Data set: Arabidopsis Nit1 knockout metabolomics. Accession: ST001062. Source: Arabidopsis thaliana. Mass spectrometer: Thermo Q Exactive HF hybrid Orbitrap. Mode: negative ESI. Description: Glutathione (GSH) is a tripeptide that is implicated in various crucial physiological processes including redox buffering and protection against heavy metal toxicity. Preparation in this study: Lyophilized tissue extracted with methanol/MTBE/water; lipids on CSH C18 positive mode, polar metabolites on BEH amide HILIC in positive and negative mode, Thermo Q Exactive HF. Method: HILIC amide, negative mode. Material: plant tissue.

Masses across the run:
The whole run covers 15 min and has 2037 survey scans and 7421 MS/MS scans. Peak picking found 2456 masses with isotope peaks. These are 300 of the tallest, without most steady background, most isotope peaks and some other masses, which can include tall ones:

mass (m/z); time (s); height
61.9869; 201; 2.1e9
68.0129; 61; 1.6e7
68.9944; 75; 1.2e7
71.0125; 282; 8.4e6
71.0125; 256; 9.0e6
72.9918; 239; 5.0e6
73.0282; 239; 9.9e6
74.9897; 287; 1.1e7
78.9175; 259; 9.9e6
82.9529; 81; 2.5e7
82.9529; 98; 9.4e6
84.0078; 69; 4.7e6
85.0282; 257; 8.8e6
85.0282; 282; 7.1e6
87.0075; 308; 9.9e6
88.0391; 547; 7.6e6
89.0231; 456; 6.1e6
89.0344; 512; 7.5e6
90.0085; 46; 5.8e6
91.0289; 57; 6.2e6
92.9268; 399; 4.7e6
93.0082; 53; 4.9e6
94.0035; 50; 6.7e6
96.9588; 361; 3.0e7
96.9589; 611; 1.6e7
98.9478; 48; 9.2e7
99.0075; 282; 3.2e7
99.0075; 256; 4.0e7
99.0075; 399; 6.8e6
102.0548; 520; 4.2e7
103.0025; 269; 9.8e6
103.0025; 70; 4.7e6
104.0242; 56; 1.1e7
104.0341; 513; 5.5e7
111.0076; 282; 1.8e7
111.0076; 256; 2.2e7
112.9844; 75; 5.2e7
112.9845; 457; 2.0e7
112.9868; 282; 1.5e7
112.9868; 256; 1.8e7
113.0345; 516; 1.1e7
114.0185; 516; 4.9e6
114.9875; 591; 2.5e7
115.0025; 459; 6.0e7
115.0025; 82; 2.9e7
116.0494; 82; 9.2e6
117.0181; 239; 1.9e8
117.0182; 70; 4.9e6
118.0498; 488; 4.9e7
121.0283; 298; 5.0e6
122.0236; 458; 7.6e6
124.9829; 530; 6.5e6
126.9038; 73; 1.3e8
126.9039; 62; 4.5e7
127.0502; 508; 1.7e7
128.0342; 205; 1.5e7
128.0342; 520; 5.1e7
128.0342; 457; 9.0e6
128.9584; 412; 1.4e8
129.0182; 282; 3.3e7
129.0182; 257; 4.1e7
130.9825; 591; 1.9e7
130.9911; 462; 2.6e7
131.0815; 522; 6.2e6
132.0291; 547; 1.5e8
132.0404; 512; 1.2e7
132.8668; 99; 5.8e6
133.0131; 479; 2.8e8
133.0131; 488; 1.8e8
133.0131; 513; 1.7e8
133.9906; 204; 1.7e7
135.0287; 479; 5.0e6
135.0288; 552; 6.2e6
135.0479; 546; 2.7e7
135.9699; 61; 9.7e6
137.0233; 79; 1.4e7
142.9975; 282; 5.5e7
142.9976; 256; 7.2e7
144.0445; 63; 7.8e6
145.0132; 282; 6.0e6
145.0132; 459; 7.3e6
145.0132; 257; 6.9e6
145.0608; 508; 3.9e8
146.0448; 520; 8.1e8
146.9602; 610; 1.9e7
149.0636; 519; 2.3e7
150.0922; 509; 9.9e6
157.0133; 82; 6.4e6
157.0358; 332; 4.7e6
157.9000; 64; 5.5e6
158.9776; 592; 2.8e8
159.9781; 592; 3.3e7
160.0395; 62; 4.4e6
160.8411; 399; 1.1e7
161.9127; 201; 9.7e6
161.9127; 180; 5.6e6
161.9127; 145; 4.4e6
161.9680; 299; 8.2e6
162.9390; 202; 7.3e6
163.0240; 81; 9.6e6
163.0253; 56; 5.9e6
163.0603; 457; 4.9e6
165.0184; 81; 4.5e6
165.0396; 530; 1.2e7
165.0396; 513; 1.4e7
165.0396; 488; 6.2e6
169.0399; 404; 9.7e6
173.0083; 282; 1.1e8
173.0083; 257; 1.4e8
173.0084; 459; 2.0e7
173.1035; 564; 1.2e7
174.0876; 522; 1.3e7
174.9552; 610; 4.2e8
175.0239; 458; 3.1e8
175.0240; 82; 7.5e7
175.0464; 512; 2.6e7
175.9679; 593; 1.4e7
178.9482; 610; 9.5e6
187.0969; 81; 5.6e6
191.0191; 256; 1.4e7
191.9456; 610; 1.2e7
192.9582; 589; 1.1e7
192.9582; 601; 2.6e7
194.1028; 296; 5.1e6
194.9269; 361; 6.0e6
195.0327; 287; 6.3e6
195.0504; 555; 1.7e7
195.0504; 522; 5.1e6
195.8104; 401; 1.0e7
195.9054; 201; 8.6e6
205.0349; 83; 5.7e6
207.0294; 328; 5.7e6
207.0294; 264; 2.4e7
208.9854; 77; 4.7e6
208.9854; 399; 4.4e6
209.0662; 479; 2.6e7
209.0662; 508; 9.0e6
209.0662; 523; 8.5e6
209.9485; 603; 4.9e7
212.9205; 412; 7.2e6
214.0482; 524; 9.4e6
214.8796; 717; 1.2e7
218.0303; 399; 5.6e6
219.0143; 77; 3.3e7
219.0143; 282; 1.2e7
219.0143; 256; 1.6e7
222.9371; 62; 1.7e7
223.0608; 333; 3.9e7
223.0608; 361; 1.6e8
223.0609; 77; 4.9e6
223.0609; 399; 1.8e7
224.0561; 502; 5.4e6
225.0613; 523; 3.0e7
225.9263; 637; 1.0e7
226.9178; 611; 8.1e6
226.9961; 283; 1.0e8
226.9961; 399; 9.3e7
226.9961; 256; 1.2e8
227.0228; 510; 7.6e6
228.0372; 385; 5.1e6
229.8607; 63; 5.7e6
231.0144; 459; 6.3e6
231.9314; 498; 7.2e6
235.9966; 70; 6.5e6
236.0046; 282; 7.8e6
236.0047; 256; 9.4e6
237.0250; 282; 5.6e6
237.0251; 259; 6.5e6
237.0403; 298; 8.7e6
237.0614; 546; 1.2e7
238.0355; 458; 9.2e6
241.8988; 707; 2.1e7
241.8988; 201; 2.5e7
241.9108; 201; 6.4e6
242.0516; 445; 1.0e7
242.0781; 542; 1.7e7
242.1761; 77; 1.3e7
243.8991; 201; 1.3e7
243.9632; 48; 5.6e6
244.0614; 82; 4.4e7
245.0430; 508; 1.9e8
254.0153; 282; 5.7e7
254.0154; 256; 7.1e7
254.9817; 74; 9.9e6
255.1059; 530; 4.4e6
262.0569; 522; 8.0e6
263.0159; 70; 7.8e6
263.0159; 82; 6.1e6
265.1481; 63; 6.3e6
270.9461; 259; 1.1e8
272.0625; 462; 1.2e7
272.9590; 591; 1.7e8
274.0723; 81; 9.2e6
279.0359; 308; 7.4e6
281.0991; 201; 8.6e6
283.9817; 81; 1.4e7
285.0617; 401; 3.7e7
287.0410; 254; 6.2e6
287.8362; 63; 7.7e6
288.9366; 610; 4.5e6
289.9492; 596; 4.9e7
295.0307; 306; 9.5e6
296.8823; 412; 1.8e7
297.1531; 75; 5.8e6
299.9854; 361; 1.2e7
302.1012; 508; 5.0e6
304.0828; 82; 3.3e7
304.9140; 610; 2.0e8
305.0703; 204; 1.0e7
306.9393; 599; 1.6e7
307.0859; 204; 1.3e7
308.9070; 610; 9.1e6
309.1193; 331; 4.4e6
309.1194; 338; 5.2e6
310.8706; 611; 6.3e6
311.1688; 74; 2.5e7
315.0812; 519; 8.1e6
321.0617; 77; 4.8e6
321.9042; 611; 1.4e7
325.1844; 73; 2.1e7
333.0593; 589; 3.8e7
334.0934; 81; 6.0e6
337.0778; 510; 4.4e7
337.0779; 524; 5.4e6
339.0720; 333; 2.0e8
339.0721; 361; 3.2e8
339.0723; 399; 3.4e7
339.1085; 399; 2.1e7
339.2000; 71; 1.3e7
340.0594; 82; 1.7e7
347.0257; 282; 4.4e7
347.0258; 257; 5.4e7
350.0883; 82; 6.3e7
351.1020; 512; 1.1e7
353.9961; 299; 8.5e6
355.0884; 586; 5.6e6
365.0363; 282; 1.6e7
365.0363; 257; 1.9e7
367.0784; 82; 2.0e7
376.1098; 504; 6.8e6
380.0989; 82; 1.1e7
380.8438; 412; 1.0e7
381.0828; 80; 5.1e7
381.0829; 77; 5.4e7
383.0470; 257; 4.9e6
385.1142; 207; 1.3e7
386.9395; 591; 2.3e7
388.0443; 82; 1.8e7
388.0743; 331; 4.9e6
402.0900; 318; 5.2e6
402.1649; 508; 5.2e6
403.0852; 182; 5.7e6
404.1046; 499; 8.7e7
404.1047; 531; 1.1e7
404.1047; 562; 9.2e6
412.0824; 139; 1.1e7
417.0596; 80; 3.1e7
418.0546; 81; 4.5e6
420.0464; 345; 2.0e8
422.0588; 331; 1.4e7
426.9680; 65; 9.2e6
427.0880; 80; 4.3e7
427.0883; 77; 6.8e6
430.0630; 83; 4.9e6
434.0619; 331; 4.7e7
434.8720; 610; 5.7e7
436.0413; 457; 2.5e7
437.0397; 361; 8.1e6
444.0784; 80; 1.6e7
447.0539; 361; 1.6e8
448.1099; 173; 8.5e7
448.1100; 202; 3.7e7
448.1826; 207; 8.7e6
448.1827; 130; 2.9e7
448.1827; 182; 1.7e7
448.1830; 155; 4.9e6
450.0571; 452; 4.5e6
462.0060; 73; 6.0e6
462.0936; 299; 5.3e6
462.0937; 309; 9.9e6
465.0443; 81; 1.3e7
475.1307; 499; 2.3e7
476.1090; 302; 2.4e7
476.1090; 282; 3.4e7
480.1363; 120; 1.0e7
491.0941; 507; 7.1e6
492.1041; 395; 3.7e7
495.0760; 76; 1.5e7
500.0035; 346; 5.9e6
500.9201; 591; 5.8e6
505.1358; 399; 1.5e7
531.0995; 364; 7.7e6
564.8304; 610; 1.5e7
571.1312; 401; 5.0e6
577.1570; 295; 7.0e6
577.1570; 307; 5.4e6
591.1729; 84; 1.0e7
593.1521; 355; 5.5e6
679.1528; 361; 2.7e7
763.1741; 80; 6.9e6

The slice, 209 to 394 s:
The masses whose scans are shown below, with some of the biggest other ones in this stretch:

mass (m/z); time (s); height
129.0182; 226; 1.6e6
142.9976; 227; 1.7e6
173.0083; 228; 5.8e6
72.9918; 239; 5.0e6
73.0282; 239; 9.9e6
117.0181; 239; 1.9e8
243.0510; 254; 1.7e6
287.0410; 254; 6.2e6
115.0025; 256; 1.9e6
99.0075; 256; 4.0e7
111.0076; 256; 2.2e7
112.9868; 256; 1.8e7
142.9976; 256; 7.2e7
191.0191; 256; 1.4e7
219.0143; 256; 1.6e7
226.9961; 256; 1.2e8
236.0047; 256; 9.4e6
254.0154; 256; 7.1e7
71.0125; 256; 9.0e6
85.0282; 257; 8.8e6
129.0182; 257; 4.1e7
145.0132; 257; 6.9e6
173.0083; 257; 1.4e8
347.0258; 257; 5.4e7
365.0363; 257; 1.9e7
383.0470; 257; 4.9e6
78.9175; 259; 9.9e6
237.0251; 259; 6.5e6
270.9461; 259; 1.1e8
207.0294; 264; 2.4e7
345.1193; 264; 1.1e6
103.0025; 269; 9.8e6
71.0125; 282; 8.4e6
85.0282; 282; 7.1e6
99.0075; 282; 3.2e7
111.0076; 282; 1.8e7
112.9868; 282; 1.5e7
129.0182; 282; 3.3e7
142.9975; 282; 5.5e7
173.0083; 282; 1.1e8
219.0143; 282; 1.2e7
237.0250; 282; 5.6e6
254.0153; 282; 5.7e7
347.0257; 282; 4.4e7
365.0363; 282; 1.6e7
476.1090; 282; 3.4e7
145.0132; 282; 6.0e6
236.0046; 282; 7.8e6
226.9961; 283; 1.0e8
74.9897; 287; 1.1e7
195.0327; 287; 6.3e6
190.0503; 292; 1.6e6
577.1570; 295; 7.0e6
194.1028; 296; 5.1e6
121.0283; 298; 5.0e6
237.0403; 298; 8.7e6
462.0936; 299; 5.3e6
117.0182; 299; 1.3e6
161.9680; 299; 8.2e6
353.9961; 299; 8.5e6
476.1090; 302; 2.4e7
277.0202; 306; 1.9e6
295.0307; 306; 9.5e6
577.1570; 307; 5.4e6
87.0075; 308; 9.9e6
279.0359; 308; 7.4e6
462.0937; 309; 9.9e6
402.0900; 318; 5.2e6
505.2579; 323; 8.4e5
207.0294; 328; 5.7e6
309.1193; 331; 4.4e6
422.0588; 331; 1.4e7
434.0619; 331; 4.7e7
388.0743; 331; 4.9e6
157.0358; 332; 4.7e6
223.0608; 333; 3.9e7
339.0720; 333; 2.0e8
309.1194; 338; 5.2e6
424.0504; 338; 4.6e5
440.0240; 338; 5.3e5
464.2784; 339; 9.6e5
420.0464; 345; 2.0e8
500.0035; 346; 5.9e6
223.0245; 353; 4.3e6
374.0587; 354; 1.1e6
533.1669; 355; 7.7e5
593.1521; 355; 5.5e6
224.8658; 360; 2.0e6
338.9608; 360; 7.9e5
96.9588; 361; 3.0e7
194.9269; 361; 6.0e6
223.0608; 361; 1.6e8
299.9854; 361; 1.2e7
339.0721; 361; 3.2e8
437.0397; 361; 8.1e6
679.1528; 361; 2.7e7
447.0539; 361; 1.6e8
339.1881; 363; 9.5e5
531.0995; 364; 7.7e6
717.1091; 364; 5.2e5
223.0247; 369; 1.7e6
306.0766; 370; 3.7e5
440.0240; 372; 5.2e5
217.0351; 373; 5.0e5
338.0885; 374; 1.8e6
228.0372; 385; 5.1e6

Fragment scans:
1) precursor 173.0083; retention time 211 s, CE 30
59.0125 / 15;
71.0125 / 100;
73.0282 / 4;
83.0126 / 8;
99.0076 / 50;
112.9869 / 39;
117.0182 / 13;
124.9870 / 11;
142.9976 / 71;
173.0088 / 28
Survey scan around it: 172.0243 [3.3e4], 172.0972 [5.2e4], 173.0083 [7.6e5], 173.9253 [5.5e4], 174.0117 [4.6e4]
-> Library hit: Dehydroascorbic acid; C6H6O6; [M-H]-; O=C1OC(C(O)CO)C(=O)C1=O.
Peaks: 59.0125 C2H3O2- acetate or sugar cross-ring ion | 71.0125 C3H3O2- | 73.0282 C3H5O2- loss of C3O4 | 83.0126 C4H3O2- loss of C2H2O4 | 99.0076 C4H3O3- loss of C2H2O3 | 112.9869 C4HO4- loss of C2H4O2 | 142.9976 C5H3O5- loss of CH2O | 173.0088 precursor

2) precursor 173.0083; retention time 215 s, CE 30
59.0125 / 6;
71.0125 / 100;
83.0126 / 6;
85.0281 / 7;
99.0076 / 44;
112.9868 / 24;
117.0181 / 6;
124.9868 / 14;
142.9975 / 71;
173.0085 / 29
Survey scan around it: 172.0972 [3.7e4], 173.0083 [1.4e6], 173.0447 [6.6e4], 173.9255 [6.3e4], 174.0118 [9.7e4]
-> [M-H]-, C6H6O6, O=C1OC(C(O)CO)C(=O)C1=O, Dehydroascorbic acid [level 2].
Peaks: 59.0125 C2H3O2- acetate or sugar cross-ring ion | 71.0125 C3H3O2- | 83.0126 C4H3O2- loss of C2H2O4 | 85.0281 C4H5O2- loss of C2O4 | 99.0076 C4H3O3- loss of C2H2O3 | 112.9868 C4HO4- loss of C2H4O2 | 142.9975 C5H3O5- loss of CH2O | 173.0085 precursor

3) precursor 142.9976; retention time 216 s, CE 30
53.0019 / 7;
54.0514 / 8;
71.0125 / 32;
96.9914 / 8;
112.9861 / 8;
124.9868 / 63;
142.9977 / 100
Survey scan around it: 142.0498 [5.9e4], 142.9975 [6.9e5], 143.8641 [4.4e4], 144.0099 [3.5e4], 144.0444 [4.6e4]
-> Ion formula C5H3O5-; adduct and structure open.
Peaks: 53.0019 C3HO- loss of C2H2O4 | 71.0125 C3H3O2- loss of C2O3 | 96.9914 C4HO3- loss of CH2O2 | 112.9861 C4HO4- loss of CH2O | 142.9977 precursor

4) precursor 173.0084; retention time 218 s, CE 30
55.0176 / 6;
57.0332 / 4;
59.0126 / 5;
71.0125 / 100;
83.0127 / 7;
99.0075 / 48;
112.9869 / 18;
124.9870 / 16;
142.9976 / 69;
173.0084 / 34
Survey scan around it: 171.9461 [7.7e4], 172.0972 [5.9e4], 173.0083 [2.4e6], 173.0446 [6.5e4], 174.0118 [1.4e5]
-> [M-H]-, C6H6O6, O=C1OC(C(O)CO)C(=O)C1=O, Dehydroascorbic acid [level 2].
Peaks: 55.0176 C3H3O- | 57.0332 C3H5O- | 59.0126 C2H3O2- acetate or sugar cross-ring ion | 71.0125 C3H3O2- | 83.0127 C4H3O2- loss of C2H2O4 | 99.0075 C4H3O3- loss of C2H2O3 | 112.9869 C4HO4- loss of C2H4O2 | 142.9976 C5H3O5- loss of CH2O | 173.0084 precursor

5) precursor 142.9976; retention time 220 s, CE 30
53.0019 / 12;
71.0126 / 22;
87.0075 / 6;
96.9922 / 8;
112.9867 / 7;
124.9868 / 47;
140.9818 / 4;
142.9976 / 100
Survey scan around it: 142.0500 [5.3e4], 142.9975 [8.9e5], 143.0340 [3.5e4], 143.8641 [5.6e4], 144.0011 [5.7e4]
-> Ion formula C5H3O5-; adduct and structure open.
Peaks: 53.0019 C3HO- loss of C2H2O4 | 71.0126 C3H3O2- loss of C2O3 | 87.0075 C3H3O3- loss of C2O2 | 96.9922 C4HO3- loss of CH2O2 | 112.9867 C4HO4- loss of CH2O | 142.9976 precursor

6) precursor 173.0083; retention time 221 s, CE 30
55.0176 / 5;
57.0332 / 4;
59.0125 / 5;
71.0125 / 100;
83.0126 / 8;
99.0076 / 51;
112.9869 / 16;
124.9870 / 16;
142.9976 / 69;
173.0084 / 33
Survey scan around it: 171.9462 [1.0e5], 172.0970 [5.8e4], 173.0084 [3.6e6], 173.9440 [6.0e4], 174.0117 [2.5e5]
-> [M-H]-, C6H6O6, O=C1OC(C(O)CO)C(=O)C1=O, Dehydroascorbic acid [level 2].
Peaks: 55.0176 C3H3O- | 57.0332 C3H5O- | 59.0125 C2H3O2- acetate or sugar cross-ring ion | 71.0125 C3H3O2- | 83.0126 C4H3O2- loss of C2H2O4 | 99.0076 C4H3O3- loss of C2H2O3 | 112.9869 C4HO4- loss of C2H4O2 | 142.9976 C5H3O5- loss of CH2O | 173.0084 precursor

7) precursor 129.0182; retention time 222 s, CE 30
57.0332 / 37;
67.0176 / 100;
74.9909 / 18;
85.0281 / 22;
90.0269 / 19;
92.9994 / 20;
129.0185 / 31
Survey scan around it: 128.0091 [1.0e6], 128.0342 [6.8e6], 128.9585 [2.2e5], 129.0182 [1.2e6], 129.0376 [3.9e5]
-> Ion formula C5H5O4-; adduct and structure open.
Peaks: 57.0332 C3H5O- loss of C2O3 | 67.0176 C4H3O- loss of CH2O3 | 85.0281 C4H5O2- loss of CO2 | 129.0185 precursor

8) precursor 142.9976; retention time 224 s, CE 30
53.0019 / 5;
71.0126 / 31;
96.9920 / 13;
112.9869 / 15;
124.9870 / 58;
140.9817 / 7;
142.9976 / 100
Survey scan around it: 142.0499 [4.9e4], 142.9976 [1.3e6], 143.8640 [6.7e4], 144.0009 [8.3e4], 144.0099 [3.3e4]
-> Ion formula C5H3O5-; adduct and structure open.
Peaks: 53.0019 C3HO- loss of C2H2O4 | 71.0126 C3H3O2- loss of C2O3 | 96.9920 C4HO3- loss of CH2O2 | 112.9869 C4HO4- loss of CH2O | 142.9976 precursor

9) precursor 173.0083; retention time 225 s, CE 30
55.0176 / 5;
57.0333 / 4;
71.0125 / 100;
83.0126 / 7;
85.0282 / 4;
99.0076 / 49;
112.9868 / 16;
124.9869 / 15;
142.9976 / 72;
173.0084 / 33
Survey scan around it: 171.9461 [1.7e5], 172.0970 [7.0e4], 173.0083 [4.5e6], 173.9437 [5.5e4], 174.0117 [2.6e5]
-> [M-H]- of Dehydroascorbic acid (C6H6O6); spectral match. O=C1OC(C(O)CO)C(=O)C1=O.
Peaks: 55.0176 C3H3O- | 57.0333 C3H5O- | 71.0125 C3H3O2- | 83.0126 C4H3O2- loss of C2H2O4 | 85.0282 C4H5O2- loss of C2O4 | 99.0076 C4H3O3- loss of C2H2O3 | 112.9868 C4HO4- loss of C2H4O2 | 142.9976 C5H3O5- loss of CH2O | 173.0084 precursor

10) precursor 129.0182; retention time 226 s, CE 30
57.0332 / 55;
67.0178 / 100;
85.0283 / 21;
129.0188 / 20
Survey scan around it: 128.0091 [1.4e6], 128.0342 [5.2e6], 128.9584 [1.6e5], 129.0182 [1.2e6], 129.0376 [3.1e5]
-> Ion formula C5H5O4-; adduct and structure open.
Peaks: 57.0332 C3H5O- loss of C2O3 | 67.0178 C4H3O- loss of CH2O3 | 85.0283 C4H5O2- loss of CO2 | 129.0188 precursor

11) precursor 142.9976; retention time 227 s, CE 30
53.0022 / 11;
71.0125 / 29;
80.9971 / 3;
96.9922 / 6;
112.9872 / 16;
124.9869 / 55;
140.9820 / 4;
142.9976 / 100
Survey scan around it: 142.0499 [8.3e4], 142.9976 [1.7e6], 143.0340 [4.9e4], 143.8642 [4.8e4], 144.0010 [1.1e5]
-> Ion formula C5H3O5-; adduct and structure open.
Peaks: 53.0022 C3HO- loss of C2H2O4 | 71.0125 C3H3O2- loss of C2O3 | 80.9971 C4HO2- loss of CH2O3 | 96.9922 C4HO3- loss of CH2O2 | 112.9872 C4HO4- loss of CH2O | 142.9976 precursor

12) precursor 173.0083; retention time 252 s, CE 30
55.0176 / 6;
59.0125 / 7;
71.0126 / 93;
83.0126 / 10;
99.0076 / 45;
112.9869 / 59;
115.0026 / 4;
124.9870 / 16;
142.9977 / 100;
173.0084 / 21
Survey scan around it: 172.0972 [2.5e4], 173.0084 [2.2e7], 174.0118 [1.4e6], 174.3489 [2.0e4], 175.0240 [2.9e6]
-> Putatively Dehydroascorbic acid (C6H6O6, [M-H]-): O=C1OC(C(O)CO)C(=O)C1=O.
Peaks: 55.0176 C3H3O- | 59.0125 C2H3O2- acetate or sugar cross-ring ion | 71.0126 C3H3O2- | 83.0126 C4H3O2- loss of C2H2O4 | 99.0076 C4H3O3- loss of C2H2O3 | 112.9869 C4HO4- loss of C2H4O2 | 115.0026 C4H3O4- loss of C2H2O2 | 142.9977 C5H3O5- loss of CH2O | 173.0084 precursor

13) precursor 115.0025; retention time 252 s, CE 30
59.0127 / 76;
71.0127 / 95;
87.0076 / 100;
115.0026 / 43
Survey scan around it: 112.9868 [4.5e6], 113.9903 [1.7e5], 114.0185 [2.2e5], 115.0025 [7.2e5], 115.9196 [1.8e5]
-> Ion formula C4H3O4-; adduct and structure open.
Peaks: 59.0127 C2H3O2- loss of C2O2 | 71.0127 C3H3O2- loss of CO2 | 87.0076 C3H3O3- loss of CO | 115.0026 precursor

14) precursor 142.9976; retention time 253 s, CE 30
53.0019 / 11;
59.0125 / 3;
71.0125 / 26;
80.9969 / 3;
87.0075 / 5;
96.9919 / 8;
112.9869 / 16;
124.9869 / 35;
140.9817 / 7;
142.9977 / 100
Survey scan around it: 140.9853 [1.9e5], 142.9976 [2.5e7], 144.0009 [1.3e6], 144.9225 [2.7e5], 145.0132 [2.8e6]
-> Elutes with scan 12, which has this ion among its fragments, so it may be a piece broken off in the ion source. From this scan alone: Ion formula C5H3O5-; adduct and structure open.
Peaks: 53.0019 C3HO- loss of C2H2O4 | 59.0125 C2H3O2- loss of C3O3 | 71.0125 C3H3O2- loss of C2O3 | 80.9969 C4HO2- loss of CH2O3 | 87.0075 C3H3O3- loss of C2O2 | 96.9919 C4HO3- loss of CH2O2 | 112.9869 C4HO4- loss of CH2O | 142.9977 precursor

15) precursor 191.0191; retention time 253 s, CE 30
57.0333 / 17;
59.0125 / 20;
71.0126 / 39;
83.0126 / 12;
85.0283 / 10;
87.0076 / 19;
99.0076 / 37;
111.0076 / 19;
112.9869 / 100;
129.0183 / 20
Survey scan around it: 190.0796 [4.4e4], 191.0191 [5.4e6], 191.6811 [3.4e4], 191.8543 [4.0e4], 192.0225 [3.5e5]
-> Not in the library, but it fragments like Dehydroascorbic acid (O=C1OC(C(O)CO)C(=O)C1=O) offset by +18.0106 = +H2O. Ion formula C6H7O7-. The formula is firmer than the structure.
Peaks: 57.0333 C3H5O- | 59.0125 C2H3O2- | 71.0126 C3H3O2- | 83.0126 C4H3O2- | 85.0283 C4H5O2- | 87.0076 C3H3O3- | 99.0076 C4H3O3- loss of C2H4O4 | 111.0076 C5H3O3- loss of CH4O4 | 112.9869 C4HO4- loss of C2H6O3 | 129.0183 C5H5O4- loss of CH2O3

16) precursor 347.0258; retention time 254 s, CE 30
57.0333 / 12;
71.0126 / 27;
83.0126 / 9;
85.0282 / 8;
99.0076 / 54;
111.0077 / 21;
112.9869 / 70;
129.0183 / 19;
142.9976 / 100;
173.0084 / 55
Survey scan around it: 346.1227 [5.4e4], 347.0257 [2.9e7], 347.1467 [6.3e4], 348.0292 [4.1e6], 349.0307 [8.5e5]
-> Ion formula C12H11O12-; adduct and structure open.
Peaks: 57.0333 C3H5O- | 71.0126 C3H3O2- | 83.0126 C4H3O2- | 85.0282 C4H5O2- | 99.0076 C4H3O3- | 111.0077 C5H3O3- | 112.9869 C4HO4- | 129.0183 C5H5O4- | 142.9976 C5H3O5- | 173.0084 C6H5O6-

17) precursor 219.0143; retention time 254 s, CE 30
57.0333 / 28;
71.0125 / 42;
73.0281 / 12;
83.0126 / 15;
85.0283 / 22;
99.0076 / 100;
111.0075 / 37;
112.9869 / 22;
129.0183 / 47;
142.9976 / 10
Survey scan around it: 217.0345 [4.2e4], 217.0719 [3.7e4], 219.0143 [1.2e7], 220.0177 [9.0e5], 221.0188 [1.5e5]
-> Appears at about the same time as scan 12, and the two masses fit one molecule, C6H6O6, as [M-H]- there and [M+HCOO]- here. So this ion is probably C7H7O8-.
Peaks: 57.0333 C3H5O- | 71.0125 C3H3O2- | 73.0281 C3H5O2- | 83.0126 C4H3O2- | 85.0283 C4H5O2- | 99.0076 C4H3O3- | 111.0075 C5H3O3- | 112.9869 C4HO4- | 129.0183 C5H5O4- loss of C2H2O4 | 142.9976 C5H3O5- loss of C2H4O3

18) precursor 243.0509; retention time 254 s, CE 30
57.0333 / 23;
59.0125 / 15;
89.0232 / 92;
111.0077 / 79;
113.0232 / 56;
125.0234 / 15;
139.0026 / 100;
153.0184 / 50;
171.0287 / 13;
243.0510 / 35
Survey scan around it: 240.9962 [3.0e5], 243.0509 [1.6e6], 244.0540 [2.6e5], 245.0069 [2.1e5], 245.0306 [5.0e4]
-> C10H11O7-; most likely C10H12O7 as [M-H]-. No structure assigned.
Peaks: 57.0333 C3H5O- | 59.0125 C2H3O2- | 89.0232 C3H5O3- | 111.0077 C5H3O3- | 113.0232 C5H5O3- | 125.0234 C6H5O3- | 153.0184 C7H5O4- loss of C3H6O3 | 171.0287 C7H7O5- loss of C3H4O2 | 243.0510 precursor

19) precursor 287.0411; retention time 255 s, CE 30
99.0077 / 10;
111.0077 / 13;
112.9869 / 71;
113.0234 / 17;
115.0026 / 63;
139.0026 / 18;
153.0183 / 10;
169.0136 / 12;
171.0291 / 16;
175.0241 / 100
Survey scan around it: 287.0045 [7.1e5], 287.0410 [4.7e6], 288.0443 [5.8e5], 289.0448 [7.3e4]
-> Tentative composition C11H11O9-.
Peaks: 99.0077 C4H3O3- | 111.0077 C5H3O3- | 112.9869 C4HO4- | 113.0234 C5H5O3- | 115.0026 C4H3O4- | 153.0183 C7H5O4- | 169.0136 C7H5O5- | 171.0291 C7H7O5- | 175.0241 C6H7O6-

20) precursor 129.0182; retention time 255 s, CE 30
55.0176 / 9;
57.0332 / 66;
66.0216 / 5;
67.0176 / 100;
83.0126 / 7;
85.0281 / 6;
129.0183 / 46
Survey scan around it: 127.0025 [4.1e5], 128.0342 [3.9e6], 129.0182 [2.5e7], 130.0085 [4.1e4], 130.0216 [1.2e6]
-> Appears at about the same time as scan 16, which has this ion among its fragments, so it may be a piece broken off in the ion source. Without that clue: Ion formula C5H5O4-; adduct and structure open.
Peaks: 55.0176 C3H3O- loss of C2H2O3 | 57.0332 C3H5O- loss of C2O3 | 67.0176 C4H3O- loss of CH2O3 | 83.0126 C4H3O2- loss of CH2O2 | 85.0281 C4H5O2- loss of CO2 | 129.0183 precursor

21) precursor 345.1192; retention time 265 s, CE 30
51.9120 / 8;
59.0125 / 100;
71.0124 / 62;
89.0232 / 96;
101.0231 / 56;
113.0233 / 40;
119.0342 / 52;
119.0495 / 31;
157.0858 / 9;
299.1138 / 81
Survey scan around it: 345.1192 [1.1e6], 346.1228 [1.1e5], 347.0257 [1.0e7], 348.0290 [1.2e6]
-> Ion formula C15H21O9-; adduct and structure open.
Peaks: 59.0125 C2H3O2- | 71.0124 C3H3O2- | 89.0232 C3H5O3- | 101.0231 C4H5O3- | 113.0233 C5H5O3- | 119.0342 C4H7O4- | 119.0495 C8H7O- | 157.0858 C8H13O3-

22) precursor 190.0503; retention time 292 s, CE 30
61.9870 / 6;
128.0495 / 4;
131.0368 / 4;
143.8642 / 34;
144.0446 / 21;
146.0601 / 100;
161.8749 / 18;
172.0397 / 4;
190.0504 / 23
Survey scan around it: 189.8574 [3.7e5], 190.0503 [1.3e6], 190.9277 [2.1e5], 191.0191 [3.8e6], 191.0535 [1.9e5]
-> Ion formula C10H8NO3-; adduct and structure open.
Peaks: 144.0446 C9H6NO- loss of CH2O2 | 146.0601 C9H8NO- loss of CO2 | 172.0397 C10H6NO2- loss of H2O | 190.0504 precursor

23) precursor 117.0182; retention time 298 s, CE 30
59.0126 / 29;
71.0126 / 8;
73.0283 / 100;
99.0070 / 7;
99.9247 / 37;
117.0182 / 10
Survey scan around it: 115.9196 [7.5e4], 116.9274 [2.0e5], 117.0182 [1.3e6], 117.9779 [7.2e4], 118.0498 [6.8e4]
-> Neutral losses: CO2 to 73.0283. No formula scored well. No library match.

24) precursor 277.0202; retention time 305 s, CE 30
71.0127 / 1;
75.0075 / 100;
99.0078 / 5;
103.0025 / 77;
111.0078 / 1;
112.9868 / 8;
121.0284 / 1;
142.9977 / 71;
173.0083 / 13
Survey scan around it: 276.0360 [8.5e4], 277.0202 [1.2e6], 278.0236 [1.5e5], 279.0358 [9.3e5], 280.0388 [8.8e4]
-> C9H9O10-; most likely C9H10O10 as [M-H]-. No structure assigned.
Peaks: 75.0075 C2H3O3- | 99.0078 C4H3O3- | 103.0025 C3H3O4- | 112.9868 C4HO4- | 142.9977 C5H3O5- | 173.0083 C6H5O6-

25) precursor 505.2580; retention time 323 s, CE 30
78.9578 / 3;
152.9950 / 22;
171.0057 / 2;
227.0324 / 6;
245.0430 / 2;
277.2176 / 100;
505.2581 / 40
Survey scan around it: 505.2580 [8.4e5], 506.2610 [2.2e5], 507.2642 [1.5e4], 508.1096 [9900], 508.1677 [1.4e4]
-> Ion formula C24H42O9P-; adduct and structure open.

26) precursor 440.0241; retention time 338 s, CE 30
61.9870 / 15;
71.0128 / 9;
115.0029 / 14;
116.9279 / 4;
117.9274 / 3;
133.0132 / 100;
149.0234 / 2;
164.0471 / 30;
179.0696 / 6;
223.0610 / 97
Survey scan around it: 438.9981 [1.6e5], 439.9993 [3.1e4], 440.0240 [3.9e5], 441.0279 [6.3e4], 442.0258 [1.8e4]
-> No formula scored well. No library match.

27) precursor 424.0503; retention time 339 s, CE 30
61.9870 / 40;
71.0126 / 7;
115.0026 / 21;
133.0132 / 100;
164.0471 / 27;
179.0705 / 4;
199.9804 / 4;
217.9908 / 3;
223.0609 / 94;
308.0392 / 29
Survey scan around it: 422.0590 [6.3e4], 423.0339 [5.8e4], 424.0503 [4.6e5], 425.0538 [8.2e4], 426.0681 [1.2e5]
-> Tentative composition C12H23ClNO9S2-. Likely class: Organooxygen compounds. This ion alone may not settle the call.
Peaks: 71.0126 C3H3O2- | 115.0026 C4H3O4- | 164.0471 C6H11ClNO2- | 179.0705 C10H11O3-

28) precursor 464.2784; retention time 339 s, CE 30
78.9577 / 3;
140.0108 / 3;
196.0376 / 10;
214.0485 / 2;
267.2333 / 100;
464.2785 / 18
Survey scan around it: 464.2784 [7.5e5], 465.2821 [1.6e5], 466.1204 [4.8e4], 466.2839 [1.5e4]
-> C22H44NO7P, seen as [M-H]-: LPE 17:1.
Peaks: 78.9577 O3P- | 140.0108 C2H7NO4P- | 464.2785 precursor

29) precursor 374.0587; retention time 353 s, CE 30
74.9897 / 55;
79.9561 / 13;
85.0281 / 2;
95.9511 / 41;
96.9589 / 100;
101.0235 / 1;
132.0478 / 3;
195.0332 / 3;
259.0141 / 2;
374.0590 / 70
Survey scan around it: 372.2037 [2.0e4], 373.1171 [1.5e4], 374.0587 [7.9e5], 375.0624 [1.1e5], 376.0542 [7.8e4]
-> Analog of 2-Hydroxy-3-butenyl-glucosinolate (C=CC(O)CC(=NOS(=O)(=O)O)SC1OC(CO)C(O)C(O)C1O); mass difference -13.9793, +H2 -O. Formula C11H21NO9S2, [M-H]-. Treat the relationship as a lead only.
Peaks: 74.9897 C2H3OS- | 96.9589 HO4S- | 101.0235 C4H5O3- | 132.0478 C5H10NOS- | 374.0590 precursor

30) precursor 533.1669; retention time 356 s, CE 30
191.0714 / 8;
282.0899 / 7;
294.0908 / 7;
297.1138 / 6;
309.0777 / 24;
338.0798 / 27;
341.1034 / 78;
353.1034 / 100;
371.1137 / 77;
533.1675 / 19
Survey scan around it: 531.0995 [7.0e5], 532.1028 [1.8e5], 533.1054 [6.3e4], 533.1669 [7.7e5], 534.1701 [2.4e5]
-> C26H29O12-; most likely C26H30O12 as [M-H]-. No structure assigned. Likely class: 2-arylbenzofuran flavonoids.
Peaks: 309.0777 C11H17O10- | 341.1034 C12H21O11- | 353.1034 C13H21O11- | 533.1675 precursor
Candidates for C26H30O12 [M-H]-, with the chance of each: 0.12 COc1cc(C2Oc3c(OC)cc(C=CC(=O)OC4OC(CO)C(O)C(O)C4O)cc3C2CO)ccc1O (in silico) | 0.05 Aegineoside, COc1cc(C2Oc3c(OC)cc(C=CC(=O)O)cc3C2CO)ccc1OC1OC(CO)C(O)C(O)C1O | 0.83 something else

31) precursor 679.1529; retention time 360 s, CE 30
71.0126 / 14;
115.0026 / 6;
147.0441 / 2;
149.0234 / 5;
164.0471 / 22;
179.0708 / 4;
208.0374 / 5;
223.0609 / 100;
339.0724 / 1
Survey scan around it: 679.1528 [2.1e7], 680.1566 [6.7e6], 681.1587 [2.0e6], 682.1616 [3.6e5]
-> Ion formula C30H31O18-; adduct and structure open.

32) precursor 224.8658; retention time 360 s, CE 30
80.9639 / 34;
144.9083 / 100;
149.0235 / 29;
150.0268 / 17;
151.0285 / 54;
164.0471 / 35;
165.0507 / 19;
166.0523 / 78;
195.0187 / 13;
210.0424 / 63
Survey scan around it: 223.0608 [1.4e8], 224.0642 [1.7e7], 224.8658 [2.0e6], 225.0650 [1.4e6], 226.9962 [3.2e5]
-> Reads as inorganic or metal-containing ion. A better scan would help confirm this.

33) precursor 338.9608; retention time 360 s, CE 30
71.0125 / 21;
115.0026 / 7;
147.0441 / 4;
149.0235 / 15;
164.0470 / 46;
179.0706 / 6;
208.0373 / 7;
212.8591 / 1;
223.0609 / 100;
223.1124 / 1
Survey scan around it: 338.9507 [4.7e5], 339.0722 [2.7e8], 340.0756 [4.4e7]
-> No formula scored well. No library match. The spectrum may be mixed.

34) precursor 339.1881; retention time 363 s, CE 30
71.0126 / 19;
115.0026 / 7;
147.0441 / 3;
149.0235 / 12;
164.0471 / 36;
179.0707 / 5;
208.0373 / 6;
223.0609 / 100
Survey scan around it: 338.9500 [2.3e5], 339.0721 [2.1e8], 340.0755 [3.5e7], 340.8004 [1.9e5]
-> No formula scored well. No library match. The spectrum may be mixed.

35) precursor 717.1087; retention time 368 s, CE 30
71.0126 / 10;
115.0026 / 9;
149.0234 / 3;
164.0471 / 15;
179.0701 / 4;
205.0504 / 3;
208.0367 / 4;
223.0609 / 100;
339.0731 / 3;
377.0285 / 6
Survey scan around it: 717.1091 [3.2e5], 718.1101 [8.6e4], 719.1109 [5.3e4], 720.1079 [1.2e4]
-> No formula scored well. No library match.

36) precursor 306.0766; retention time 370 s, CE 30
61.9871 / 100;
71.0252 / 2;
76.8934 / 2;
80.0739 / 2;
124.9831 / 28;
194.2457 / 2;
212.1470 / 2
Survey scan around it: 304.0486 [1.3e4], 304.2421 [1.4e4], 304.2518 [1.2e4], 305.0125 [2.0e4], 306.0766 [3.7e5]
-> Tentative composition C10H16N3O6S-.

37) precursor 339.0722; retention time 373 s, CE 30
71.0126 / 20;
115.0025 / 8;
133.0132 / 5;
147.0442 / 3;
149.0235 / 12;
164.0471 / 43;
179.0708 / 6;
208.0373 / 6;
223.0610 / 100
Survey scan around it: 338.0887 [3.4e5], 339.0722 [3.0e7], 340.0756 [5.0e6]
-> [M-H]- of Sinapoyl malate (C15H16O9); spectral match. COc1cc(C=CC(=O)OC(CC(=O)O)C(=O)O)cc(OC)c1O.
Peaks: 71.0126 C3H3O2- | 115.0025 C4H3O4- | 133.0132 C4H5O5- | 147.0442 C9H7O2- | 149.0235 C8H5O3- | 164.0471 C9H8O3-• | 179.0708 C10H11O3-

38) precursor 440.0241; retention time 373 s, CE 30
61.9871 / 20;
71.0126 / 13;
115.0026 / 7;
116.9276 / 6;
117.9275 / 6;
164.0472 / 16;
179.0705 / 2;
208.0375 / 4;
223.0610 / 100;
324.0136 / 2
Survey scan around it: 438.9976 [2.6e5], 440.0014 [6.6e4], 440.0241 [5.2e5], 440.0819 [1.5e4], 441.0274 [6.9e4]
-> Tentative formulas, best first: C18H16Cl2N3O4S-, score 0.12. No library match.

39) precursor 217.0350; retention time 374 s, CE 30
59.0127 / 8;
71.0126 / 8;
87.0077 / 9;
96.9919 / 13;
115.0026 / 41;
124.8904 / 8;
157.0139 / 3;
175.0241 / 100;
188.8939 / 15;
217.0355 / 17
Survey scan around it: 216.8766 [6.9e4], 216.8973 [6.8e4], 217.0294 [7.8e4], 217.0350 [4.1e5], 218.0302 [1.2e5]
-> C8H9O7-; most likely C8H10O7 as [M-H]-. No structure assigned.
Peaks: 59.0127 C2H3O2- | 71.0126 C3H3O2- | 87.0077 C3H3O3- | 96.9919 C4HO3- | 115.0026 C4H3O4- | 175.0241 C6H7O6- loss of C2H2O | 217.0355 precursor
Candidates for C8H10O7 [M-H]-, with the chance of each: 0.25 CC(=O)OC1=C(O)C(C(O)CO)OC1=O | 0.25 CC(=O)OC1=C(O)C(=O)OC1C(O)CO | 0.06 CC(=O)OCC(O)C1OC(=O)C(O)=C1O | 0.44 something else

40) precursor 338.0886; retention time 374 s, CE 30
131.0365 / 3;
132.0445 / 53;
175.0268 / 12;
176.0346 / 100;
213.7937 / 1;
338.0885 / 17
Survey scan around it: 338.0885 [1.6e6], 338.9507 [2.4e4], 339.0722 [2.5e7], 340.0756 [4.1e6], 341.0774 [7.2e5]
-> C15H16NO8-; most likely C15H17NO8 as [M-H]-. No structure assigned.
Peaks: 132.0445 C8H6NO- | 175.0268 C9H5NO3-• | 176.0346 C9H6NO3- | 338.0885 precursor

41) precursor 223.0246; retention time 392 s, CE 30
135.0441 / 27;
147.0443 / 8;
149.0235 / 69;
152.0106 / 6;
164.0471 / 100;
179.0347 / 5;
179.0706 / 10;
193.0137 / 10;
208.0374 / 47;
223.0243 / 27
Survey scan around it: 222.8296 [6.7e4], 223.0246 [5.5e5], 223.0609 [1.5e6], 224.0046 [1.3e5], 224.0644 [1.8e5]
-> C10H7O6-; most likely C10H8O6 as [M-H]-. No structure assigned. The spectrum may be mixed.

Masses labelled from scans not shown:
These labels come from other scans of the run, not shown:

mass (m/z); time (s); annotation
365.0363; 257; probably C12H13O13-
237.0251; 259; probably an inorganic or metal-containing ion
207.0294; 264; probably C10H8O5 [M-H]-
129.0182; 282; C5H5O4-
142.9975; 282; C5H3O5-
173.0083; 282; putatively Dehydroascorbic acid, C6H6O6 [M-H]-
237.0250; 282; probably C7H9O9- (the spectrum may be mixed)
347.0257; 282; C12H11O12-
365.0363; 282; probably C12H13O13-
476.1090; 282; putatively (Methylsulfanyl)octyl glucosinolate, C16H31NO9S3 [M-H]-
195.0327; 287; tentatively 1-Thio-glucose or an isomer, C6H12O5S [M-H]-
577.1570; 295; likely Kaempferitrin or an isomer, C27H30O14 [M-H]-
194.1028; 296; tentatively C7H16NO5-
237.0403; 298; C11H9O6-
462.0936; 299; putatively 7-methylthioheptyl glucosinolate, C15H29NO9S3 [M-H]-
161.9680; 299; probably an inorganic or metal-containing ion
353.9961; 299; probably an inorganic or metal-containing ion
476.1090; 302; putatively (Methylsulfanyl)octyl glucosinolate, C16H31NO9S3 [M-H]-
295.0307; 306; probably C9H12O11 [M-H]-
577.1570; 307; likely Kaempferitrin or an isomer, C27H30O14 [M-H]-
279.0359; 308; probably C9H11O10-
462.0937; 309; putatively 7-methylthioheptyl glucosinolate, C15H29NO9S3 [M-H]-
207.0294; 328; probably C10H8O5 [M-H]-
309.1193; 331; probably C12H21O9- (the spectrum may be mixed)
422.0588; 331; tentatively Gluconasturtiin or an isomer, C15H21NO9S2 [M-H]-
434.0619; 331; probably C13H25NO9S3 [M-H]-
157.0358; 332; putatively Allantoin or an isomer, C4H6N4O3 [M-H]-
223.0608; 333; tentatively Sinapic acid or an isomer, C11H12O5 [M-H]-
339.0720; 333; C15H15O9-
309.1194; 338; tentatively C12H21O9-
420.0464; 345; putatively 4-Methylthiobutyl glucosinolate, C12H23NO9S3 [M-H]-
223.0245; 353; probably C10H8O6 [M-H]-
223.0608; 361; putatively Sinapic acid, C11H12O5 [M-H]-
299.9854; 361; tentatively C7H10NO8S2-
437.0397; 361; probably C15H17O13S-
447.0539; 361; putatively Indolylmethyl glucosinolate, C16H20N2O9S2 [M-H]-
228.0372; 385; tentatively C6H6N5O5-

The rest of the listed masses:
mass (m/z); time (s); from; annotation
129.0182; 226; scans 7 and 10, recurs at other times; C5H5O4- (perhaps background, or a peak's tail)
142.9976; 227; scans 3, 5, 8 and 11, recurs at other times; C5H3O5- (perhaps background, or a peak's tail)
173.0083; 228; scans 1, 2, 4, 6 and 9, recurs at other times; putatively Dehydroascorbic acid, C6H6O6 [M-H]- (perhaps background, or a peak's tail)
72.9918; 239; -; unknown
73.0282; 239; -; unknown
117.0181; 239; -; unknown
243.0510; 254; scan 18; probably C10H12O7 [M-H]-
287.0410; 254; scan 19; tentatively C11H11O9-
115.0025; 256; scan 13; C4H3O4-
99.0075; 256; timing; probably an in-source fragment of the molecule that gives 173.0083 (putatively Dehydroascorbic acid)
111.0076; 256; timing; probably an in-source fragment of the molecule that gives 191.0191 (C6H8O7)
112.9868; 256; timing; probably an in-source fragment of the molecule that gives 173.0083 (putatively Dehydroascorbic acid)
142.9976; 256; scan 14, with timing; C5H3O5-, probably an in-source fragment of the molecule that gives 173.0083 (putatively Dehydroascorbic acid)
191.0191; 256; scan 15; C6H7O7-, which with 226.9961, 254.0154, 383.0470 and 111.0076 fits [M-H]- of C6H8O7
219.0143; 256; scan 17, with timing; probably [M+HCOO]- of the molecule that gives 173.0083 (putatively Dehydroascorbic acid)
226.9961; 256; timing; probably [M+Cl]- of the molecule that gives 191.0191 (C6H8O7)
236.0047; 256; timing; probably [M+NO3]- of the molecule that gives 173.0083 (putatively Dehydroascorbic acid)
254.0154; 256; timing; probably [M+NO3]- of the molecule that gives 191.0191 (C6H8O7)
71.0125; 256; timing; probably an in-source fragment of the molecule that gives 173.0083 (putatively Dehydroascorbic acid)
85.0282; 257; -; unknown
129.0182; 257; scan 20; C5H5O4-
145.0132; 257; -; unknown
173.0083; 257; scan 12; putatively Dehydroascorbic acid, C6H6O6 [M-H]-
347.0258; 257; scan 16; C12H11O12-
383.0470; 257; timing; probably [2M-H]- of the molecule that gives 191.0191 (C6H8O7)
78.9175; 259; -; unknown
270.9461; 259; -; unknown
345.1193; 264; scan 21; C15H21O9-
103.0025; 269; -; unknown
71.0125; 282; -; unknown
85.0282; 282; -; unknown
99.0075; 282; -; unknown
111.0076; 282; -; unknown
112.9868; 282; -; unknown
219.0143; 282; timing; probably [M+HCOO]- of the molecule that gives 173.0083 (putatively Dehydroascorbic acid)
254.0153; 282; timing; probably [M+NO3]- of the molecule that gives 237.0250 (C6H8O7)
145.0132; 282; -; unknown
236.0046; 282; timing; probably [M+NO3]- of the molecule that gives 173.0083 (putatively Dehydroascorbic acid)
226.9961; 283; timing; probably [M+Cl]- of the molecule that gives 237.0250 (C6H8O7)
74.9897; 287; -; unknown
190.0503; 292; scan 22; C10H8NO3-
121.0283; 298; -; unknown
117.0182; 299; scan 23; unknown
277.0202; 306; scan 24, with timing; probably [M-H-H2O]- of the molecule that gives 295.0307 (C9H12O11)
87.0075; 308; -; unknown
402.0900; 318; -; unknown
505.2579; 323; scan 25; probably C24H42O9P-
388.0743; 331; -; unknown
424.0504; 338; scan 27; tentatively C12H23ClNO9S2-
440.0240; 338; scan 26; unknown
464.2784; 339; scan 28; putatively LPE 17:1, C22H44NO7P [M-H]-, often an added standard
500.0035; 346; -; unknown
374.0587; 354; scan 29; probably C11H21NO9S2 [M-H]-
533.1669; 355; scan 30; probably C26H30O12 [M-H]-
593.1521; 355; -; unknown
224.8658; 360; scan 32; probably an inorganic or metal-containing ion
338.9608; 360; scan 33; unknown
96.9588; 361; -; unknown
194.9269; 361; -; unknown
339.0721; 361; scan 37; putatively Sinapoyl malate, C15H16O9 [M-H]-
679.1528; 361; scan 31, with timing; probably [2M-H]- of the molecule that gives 339.0721 (putatively Sinapoyl malate)
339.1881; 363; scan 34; unknown
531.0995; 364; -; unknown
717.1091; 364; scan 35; unknown
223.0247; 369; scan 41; probably C10H8O6 [M-H]- (the spectrum may be mixed)
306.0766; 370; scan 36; tentatively C10H16N3O6S-
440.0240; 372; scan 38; unknown
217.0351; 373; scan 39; probably C8H10O7 [M-H]-
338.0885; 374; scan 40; probably C15H17NO8 [M-H]-

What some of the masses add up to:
- At 256 s, 5 masses probably come from one molecule, C6H8O7: 191.0191 [M-H]-, 226.9961 [M+Cl]-, 254.0154 [M+NO3]-, 383.0470 [2M-H]- and 111.0076 fragment.
- At 257 s, 7 masses probably come from one molecule, putatively Dehydroascorbic acid (C6H6O6): 173.0083 [M-H]-, 219.0143 [M+HCOO]-, 236.0047 [M+NO3]-, 71.0125 fragment, 99.0075 fragment, 112.9868 fragment and 142.9976 fragment.
- At 282 s, 3 masses probably come from one molecule, putatively Dehydroascorbic acid (C6H6O6): 173.0083 [M-H]-, 219.0143 [M+HCOO]- and 236.0046 [M+NO3]-.
- At 282 s, 3 masses probably come from one molecule, C6H8O7: 237.0250 [M+HCOO]-, 226.9961 [M+Cl]- and 254.0153 [M+NO3]-.
- At 306 s, 2 masses probably come from one molecule, C9H12O11: 295.0307 [M-H]- and 277.0202 [M-H-H2O]-.
- At 361 s, 2 masses probably come from one molecule, putatively Sinapoyl malate (C15H16O9): 339.0721 [M-H]- and 679.1528 [2M-H]-.